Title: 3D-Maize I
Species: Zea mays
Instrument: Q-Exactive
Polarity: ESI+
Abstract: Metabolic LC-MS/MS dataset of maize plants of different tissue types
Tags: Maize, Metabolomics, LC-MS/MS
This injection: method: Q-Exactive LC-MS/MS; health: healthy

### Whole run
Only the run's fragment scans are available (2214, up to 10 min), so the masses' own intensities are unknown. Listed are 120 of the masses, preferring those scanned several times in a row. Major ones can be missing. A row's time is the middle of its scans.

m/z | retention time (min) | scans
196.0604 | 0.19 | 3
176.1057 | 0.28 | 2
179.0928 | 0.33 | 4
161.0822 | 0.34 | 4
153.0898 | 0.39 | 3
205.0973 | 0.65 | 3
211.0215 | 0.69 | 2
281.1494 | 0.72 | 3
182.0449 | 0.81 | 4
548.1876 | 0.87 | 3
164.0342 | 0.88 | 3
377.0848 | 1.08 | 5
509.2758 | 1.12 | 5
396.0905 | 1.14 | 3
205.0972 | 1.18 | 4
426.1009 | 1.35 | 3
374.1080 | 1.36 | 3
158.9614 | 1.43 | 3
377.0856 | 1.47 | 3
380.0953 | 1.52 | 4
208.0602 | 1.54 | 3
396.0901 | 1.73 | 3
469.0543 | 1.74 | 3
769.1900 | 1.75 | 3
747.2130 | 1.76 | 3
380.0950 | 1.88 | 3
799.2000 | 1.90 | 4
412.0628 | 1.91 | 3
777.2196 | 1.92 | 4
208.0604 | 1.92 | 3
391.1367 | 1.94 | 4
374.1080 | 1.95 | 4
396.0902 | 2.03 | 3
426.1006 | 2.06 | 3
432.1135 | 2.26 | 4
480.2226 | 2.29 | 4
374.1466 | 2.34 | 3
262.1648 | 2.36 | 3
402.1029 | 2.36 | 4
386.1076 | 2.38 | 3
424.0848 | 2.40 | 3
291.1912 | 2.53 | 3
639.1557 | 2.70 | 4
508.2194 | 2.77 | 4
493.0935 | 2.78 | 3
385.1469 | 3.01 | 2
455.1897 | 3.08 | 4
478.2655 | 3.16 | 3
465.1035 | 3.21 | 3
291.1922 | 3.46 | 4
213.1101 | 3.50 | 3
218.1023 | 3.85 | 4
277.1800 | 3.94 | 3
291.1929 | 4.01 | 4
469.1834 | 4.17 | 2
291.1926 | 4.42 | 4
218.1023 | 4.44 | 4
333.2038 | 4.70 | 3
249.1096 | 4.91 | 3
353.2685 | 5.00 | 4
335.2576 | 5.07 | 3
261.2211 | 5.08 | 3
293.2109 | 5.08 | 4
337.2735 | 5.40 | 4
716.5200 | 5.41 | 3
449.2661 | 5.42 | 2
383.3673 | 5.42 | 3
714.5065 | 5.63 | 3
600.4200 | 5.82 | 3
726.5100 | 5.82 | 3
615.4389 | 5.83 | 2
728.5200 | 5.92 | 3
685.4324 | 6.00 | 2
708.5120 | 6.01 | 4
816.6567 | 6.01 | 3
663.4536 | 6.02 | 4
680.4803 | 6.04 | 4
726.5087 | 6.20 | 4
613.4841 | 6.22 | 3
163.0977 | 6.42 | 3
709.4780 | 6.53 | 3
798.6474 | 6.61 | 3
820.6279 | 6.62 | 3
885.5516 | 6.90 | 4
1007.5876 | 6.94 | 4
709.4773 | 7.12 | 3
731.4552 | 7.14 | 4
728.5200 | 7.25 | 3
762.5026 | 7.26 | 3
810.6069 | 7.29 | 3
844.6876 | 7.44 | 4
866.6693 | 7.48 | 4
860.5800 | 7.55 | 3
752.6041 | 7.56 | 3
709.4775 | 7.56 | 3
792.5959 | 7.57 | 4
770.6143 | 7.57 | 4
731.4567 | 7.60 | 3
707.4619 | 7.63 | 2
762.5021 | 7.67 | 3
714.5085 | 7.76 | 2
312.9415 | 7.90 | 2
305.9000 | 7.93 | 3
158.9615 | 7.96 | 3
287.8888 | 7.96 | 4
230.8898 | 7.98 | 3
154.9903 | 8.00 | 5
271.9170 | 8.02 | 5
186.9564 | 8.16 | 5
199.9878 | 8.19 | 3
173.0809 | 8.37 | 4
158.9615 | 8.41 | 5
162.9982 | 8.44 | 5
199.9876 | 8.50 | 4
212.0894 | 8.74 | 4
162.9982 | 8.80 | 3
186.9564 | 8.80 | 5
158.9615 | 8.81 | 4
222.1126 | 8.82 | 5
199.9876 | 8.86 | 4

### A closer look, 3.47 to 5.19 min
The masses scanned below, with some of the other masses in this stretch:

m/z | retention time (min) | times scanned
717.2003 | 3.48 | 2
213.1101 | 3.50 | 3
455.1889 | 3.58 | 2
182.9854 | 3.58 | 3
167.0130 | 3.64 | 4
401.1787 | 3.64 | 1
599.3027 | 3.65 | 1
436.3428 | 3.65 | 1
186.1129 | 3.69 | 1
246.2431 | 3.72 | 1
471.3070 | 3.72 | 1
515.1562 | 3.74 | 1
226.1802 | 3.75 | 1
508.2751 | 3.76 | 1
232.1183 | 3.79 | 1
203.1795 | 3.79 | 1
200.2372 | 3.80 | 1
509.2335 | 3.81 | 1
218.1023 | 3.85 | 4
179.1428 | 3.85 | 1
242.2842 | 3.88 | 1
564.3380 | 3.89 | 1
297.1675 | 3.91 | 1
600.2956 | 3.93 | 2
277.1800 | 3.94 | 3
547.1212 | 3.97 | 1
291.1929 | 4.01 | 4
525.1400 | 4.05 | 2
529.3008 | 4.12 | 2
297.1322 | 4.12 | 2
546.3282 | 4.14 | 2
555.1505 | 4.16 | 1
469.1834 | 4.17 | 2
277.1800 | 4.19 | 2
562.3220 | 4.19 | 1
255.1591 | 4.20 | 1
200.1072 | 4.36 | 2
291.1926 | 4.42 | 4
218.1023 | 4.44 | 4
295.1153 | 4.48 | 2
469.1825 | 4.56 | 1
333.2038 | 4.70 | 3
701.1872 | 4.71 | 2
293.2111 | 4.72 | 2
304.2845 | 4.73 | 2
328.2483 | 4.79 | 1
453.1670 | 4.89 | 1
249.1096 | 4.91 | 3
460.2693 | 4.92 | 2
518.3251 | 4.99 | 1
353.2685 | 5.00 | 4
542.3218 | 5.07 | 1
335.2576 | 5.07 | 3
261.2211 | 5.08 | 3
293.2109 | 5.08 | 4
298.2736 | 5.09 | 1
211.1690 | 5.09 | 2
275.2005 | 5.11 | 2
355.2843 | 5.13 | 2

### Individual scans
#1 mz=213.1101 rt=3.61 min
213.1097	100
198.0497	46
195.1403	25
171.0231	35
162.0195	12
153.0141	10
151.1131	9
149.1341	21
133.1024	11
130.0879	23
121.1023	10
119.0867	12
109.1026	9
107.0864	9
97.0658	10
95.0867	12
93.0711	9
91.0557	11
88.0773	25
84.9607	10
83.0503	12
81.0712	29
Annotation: Tentative composition C9H18NaO4+. Another ion of the same compound would help confirm this. Much of the strong signal is not assigned to this ion.

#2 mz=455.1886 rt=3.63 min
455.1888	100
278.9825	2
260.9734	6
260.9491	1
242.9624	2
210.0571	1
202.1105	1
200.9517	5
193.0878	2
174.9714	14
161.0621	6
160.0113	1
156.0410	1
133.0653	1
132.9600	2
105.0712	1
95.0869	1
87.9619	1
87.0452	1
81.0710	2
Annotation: Composition C20H32NaO10+; not identified further. Another ion of the same compound would help confirm this.

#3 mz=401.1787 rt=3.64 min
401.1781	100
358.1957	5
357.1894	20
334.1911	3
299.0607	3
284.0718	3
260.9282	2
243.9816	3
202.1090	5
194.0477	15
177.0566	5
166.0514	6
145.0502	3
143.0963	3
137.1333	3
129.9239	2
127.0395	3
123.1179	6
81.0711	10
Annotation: Composition C17H30NaO9+; not identified further. This scan alone may not settle the call.

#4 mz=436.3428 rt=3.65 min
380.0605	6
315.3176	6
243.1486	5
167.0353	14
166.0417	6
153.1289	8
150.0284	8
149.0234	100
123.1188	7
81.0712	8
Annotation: Composition C26H46NO4+; not identified further. This scan alone may not settle the call. Estimated probability 0.92.
Peak formulas, by exact mass:
  149.0234: C8H5O3+
Structure candidates for C26H42O4 [M+NH4]+, most likely first:
  Dinonyl phthalate, CCCCCCCCCOC(=O)c1ccccc1C(=O)OCCCCCCCCC 0.16
  2-octadecoxycarbonylbenzoic acid, CCCCCCCCCCCCCCCCCCOC(=O)c1ccccc1C(=O)O 0.06
  Octyl decyl phthalate, CCCCCCCCCCOC(=O)c1ccccc1C(=O)OCCCCCCCC 0.04
  2-(16-methylheptadecan-7-yloxycarbonyl)benzoic acid, CCCCCCC(CCCCCCCCC(C)C)OC(=O)c1ccccc1C(=O)O 0.04
  Di(2,6-dimethyl-4-heptyl) phthalate, CC(C)CC(CC(C)C)OC(=O)c1ccccc1C(=O)OC(CC(C)C)CC(C)C 0.03
  none of these 0.67

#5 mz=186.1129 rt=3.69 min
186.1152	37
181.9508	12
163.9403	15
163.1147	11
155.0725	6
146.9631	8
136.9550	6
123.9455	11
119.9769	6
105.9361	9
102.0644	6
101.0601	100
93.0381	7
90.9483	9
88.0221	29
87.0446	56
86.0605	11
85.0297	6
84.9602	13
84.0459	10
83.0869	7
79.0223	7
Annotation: Tentative composition C9H16NO3+. Estimated probability 0.78.
Peak formulas, by exact mass:
  86.0605: C4H8NO+
  87.0446: C4H7O2+ loss of C5H9NO
  101.0601: C5H9O2+ loss of C4H7NO

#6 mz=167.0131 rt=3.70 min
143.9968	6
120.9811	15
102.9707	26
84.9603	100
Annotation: Likely inorganic or metal-containing ion. Estimated probability 0.80.

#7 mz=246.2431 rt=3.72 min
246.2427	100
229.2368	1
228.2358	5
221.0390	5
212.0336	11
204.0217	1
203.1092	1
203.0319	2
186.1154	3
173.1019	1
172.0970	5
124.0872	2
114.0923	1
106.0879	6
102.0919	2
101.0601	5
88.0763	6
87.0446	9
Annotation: Tentative composition C14H32NO2+. The call may need more than this one scan.

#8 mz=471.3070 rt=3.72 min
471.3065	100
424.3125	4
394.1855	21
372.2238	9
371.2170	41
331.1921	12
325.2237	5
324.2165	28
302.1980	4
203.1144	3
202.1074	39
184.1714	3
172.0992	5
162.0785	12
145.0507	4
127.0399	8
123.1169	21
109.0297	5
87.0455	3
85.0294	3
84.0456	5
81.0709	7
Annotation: Tentative composition C24H43N2O7+. This scan alone may not settle the call. Estimated probability 0.76.
Peak formulas, by exact mass:
  81.0709: C6H9+
  85.0294: C4H5O2+
  123.1169: C9H15+
  127.0399: C6H7O3+
  145.0507: C6H9O4+
  162.0785: C9H10N2O+•
  172.0992: C11H12N2+•
  202.1074: C9H16NO4+
  302.1980: C15H28NO5+
  324.2165: C18H30NO4+
  325.2237: C15H33O7+
  371.2170: C18H31N2O6+
  471.3065: C24H43N2O7+ precursor

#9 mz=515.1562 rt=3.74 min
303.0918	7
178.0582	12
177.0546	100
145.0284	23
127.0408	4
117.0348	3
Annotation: C26H27O11+; most likely C26H26O11 as [M+H]+. No structure assigned. Estimated probability 0.71. Likely class: Cinnamic acids and derivatives.
Peak formulas, by exact mass:
  145.0284: C9H5O2+
  177.0546: C10H9O3+
Structure candidates for C26H28O12 [M+H-H2O]+, most likely first:
  COc1cc(C=CC(=O)OC2C(O)C(O)C(O)C(OC(=O)C=Cc3ccc(O)c(OC)c3)C2O)ccc1O 0.09
  COc1cc(C=CC(=O)OC2C(O)C(O)C(OC(=O)C=Cc3ccc(O)c(OC)c3)C(O)C2O)ccc1O 0.06
  none of these 0.85

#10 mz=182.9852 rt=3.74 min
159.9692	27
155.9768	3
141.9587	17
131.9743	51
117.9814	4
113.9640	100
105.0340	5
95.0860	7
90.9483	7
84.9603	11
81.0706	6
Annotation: Likely inorganic or metal-containing ion. Estimated probability 0.80.

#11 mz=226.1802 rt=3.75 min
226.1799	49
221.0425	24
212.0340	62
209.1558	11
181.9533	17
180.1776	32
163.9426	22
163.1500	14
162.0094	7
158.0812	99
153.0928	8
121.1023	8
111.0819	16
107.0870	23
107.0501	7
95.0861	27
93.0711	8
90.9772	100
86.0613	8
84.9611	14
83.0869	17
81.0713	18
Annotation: Composition C13H24NO2+; not identified further. This scan alone may not settle the call. Much of the strong signal is not assigned to this ion.

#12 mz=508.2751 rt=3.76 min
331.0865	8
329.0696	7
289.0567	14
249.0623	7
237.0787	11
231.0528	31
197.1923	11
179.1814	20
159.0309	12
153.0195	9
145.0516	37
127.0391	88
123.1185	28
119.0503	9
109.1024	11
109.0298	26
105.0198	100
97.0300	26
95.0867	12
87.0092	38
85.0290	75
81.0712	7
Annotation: By mass alone: 127.0391 C6H7O3+, 85.0290 C4H5O2+. No formula scored well. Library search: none.

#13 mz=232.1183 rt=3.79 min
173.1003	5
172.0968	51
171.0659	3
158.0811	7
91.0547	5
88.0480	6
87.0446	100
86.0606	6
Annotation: Tentatively 2-[acetyl(2-acetyloxyethyl)amino]ethyl acetate, CC(=O)OCCN(CCOC(C)=O)C(C)=O (C10H17NO5, [M+H]+). Estimated probability 0.52. Likely class: Carboxylic acids and derivatives.
Peak formulas, by exact mass:
  86.0606: C4H8NO+
  87.0446: C4H7O2+
  91.0547: C7H7+
  158.0811: C7H12NO3+ loss of C3H6O2
  172.0968: C8H14NO3+ loss of C2H4O2
Structure candidates for C10H17NO5 [M+H]+, most likely first:
  2-[acetyl(2-acetyloxyethyl)amino]ethyl acetate, CC(=O)OCCN(CCOC(C)=O)C(C)=O 0.52
  none of these 0.48

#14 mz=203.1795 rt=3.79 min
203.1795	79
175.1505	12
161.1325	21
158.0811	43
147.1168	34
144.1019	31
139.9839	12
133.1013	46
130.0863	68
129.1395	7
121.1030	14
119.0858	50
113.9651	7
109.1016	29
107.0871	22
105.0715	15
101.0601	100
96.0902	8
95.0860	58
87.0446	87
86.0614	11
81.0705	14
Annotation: Composition C15H23+; not identified further. Much of the strong signal is not assigned to this ion.

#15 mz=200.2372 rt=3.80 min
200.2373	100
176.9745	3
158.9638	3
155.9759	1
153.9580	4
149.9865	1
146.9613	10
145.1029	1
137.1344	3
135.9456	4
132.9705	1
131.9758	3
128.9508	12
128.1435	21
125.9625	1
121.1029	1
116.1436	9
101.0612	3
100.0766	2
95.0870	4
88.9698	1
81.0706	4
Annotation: Tentative composition C13H30N+.

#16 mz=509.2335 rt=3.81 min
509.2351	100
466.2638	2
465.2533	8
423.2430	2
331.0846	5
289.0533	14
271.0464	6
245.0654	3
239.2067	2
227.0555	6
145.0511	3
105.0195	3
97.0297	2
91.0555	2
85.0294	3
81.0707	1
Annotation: Tentative composition C24H38NaO10+. This scan alone may not settle the call. Estimated probability 0.74.
Peak formulas, by exact mass:
  81.0707: C6H9+
  85.0294: C4H5O2+
  227.0555: C10H11O6+
  245.0654: C10H13O7+
  271.0464: C11H11O8+
  289.0533: C9H14NaO9+
  509.2351: C24H38NaO10+ precursor

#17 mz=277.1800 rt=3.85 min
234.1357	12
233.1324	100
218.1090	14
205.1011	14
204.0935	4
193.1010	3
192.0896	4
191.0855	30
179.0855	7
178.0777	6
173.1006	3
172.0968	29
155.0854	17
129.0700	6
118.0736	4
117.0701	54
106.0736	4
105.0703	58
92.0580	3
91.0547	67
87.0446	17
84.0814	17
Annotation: By mass alone: 129.0700 C10H9+, 117.0701 C9H9+, 105.0703 C8H9+, 91.0547 C7H7+, 87.0446 C4H7O2+, 84.0814 C5H10N+. No formula scored well. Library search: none.

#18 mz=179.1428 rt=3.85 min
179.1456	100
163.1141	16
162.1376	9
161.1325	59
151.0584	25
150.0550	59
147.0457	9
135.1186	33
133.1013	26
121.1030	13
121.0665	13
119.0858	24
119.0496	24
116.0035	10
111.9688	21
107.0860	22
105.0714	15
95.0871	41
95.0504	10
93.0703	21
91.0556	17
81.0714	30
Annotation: Mass differences fit H2O to 161.1325, C2H6O to 133.1013. By mass alone: 161.1325 C12H17+, 133.1013 C10H13+, 119.0858 C9H11+, 107.0860 C8H11+, 93.0703 C7H9+. No formula scored well. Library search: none.

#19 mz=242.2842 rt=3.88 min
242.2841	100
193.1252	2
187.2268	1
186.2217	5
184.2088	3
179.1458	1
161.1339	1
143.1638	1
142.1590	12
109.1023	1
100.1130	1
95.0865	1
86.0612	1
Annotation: Composition C16H36N+; not identified further. Estimated probability 0.98. Likely class: Organonitrogen compounds. This scan alone may not settle the call.
Peak formulas, by exact mass:
  100.1130: C6H14N+
  142.1590: C9H20N+
  186.2217: C12H28N+ loss of C4H8
  242.2841: C16H36N+ precursor

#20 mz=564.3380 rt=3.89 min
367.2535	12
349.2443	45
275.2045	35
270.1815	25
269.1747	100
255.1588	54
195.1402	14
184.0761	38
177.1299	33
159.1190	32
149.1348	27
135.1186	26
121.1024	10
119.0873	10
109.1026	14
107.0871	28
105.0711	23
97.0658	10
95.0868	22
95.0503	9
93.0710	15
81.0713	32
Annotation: No formula scored well. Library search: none.

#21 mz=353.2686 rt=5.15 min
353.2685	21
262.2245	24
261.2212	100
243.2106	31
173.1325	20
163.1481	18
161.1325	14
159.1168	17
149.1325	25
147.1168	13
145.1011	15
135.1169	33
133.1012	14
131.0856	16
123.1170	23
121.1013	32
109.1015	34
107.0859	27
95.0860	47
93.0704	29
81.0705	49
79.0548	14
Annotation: Composition C21H37O4+; not identified further. Estimated probability 1.00. Likely class: Fatty Acyls.
Peak formulas, by exact mass:
  79.0548: C6H7+
  81.0705: C6H9+
  93.0704: C7H9+
  95.0860: C7H11+
  107.0859: C8H11+
  109.1015: C8H13+
  121.1013: C9H13+
  123.1170: C9H15+
  131.0856: C10H11+
  133.1012: C10H13+
  135.1169: C10H15+
  145.1011: C11H13+
  147.1168: C11H15+
  149.1325: C11H17+
  159.1168: C12H15+
  161.1325: C12H17+
  163.1481: C12H19+
  173.1325: C13H17+
  243.2106: C18H27+
  261.2212: C18H29O+ loss of C3H8O3
  353.2685: C21H37O4+ precursor

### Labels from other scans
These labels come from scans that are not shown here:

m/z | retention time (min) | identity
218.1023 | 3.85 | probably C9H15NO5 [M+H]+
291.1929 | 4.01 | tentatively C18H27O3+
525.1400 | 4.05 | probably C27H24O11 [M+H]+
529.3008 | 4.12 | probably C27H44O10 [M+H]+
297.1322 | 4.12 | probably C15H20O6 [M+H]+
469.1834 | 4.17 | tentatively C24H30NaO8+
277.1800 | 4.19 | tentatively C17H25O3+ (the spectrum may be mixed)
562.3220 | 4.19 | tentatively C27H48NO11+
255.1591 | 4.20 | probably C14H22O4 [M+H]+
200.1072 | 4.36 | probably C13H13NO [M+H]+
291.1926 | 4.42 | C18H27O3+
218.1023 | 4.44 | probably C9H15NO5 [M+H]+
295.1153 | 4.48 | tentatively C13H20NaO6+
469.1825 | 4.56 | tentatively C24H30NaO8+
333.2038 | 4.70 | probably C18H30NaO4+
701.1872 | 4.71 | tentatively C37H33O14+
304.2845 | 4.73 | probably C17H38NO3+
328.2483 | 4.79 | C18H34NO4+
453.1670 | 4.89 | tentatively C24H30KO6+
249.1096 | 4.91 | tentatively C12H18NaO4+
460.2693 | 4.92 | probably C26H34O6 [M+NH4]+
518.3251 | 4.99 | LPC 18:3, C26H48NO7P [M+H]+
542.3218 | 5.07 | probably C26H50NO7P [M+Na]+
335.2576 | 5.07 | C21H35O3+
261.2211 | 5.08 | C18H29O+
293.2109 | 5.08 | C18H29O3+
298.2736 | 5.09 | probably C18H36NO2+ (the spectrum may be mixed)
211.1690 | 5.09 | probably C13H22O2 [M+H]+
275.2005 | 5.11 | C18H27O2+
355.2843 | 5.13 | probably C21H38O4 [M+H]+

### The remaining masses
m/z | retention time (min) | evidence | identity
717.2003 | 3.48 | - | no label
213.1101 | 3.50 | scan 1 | tentatively C9H18NaO4+ (the spectrum may be mixed)
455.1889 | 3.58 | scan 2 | probably C20H32NaO10+
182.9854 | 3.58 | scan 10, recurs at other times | probably an inorganic or metal-containing ion (perhaps background, or a peak's tail)
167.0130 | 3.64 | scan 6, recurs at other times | probably an inorganic or metal-containing ion (perhaps background, or a peak's tail)
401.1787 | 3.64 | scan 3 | probably C17H30NaO9+
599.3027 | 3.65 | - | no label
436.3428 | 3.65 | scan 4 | probably C26H46NO4+
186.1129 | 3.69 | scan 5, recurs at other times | tentatively C9H16NO3+ (perhaps background, or a peak's tail)
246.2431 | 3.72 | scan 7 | tentatively C14H32NO2+
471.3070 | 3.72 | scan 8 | tentatively C24H43N2O7+
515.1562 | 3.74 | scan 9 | probably C26H26O11 [M+H]+
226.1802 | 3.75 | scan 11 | probably C13H24NO2+ (the spectrum may be mixed)
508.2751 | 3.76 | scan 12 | no label
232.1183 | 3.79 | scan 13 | tentatively 2-[acetyl(2-acetyloxyethyl)amino]ethyl acetate, C10H17NO5 [M+H]+, usually a lab contaminant
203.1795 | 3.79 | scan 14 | probably C15H23+ (the spectrum may be mixed)
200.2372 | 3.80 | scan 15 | tentatively C13H30N+
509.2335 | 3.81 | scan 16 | tentatively C24H38NaO10+
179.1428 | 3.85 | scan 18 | no label
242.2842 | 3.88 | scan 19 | probably C16H36N+
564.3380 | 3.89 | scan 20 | no label
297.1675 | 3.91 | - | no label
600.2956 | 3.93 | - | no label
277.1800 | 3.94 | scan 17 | no label
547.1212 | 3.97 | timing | probably [M+Na]+ of the molecule that gives 525.1400 (C27H24O11)
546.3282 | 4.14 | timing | probably [M+NH4]+ of the molecule that gives 529.3008 (C27H44O10)
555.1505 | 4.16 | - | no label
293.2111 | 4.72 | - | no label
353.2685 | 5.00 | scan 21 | C21H37O4+

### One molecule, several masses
- At 4.05 min, 2 masses probably come from one molecule, C27H24O11: 525.1400 [M+H]+ and 547.1212 [M+Na]+.
- At 4.12 min, 2 masses probably come from one molecule, C27H44O10: 529.3008 [M+H]+ and 546.3282 [M+NH4]+.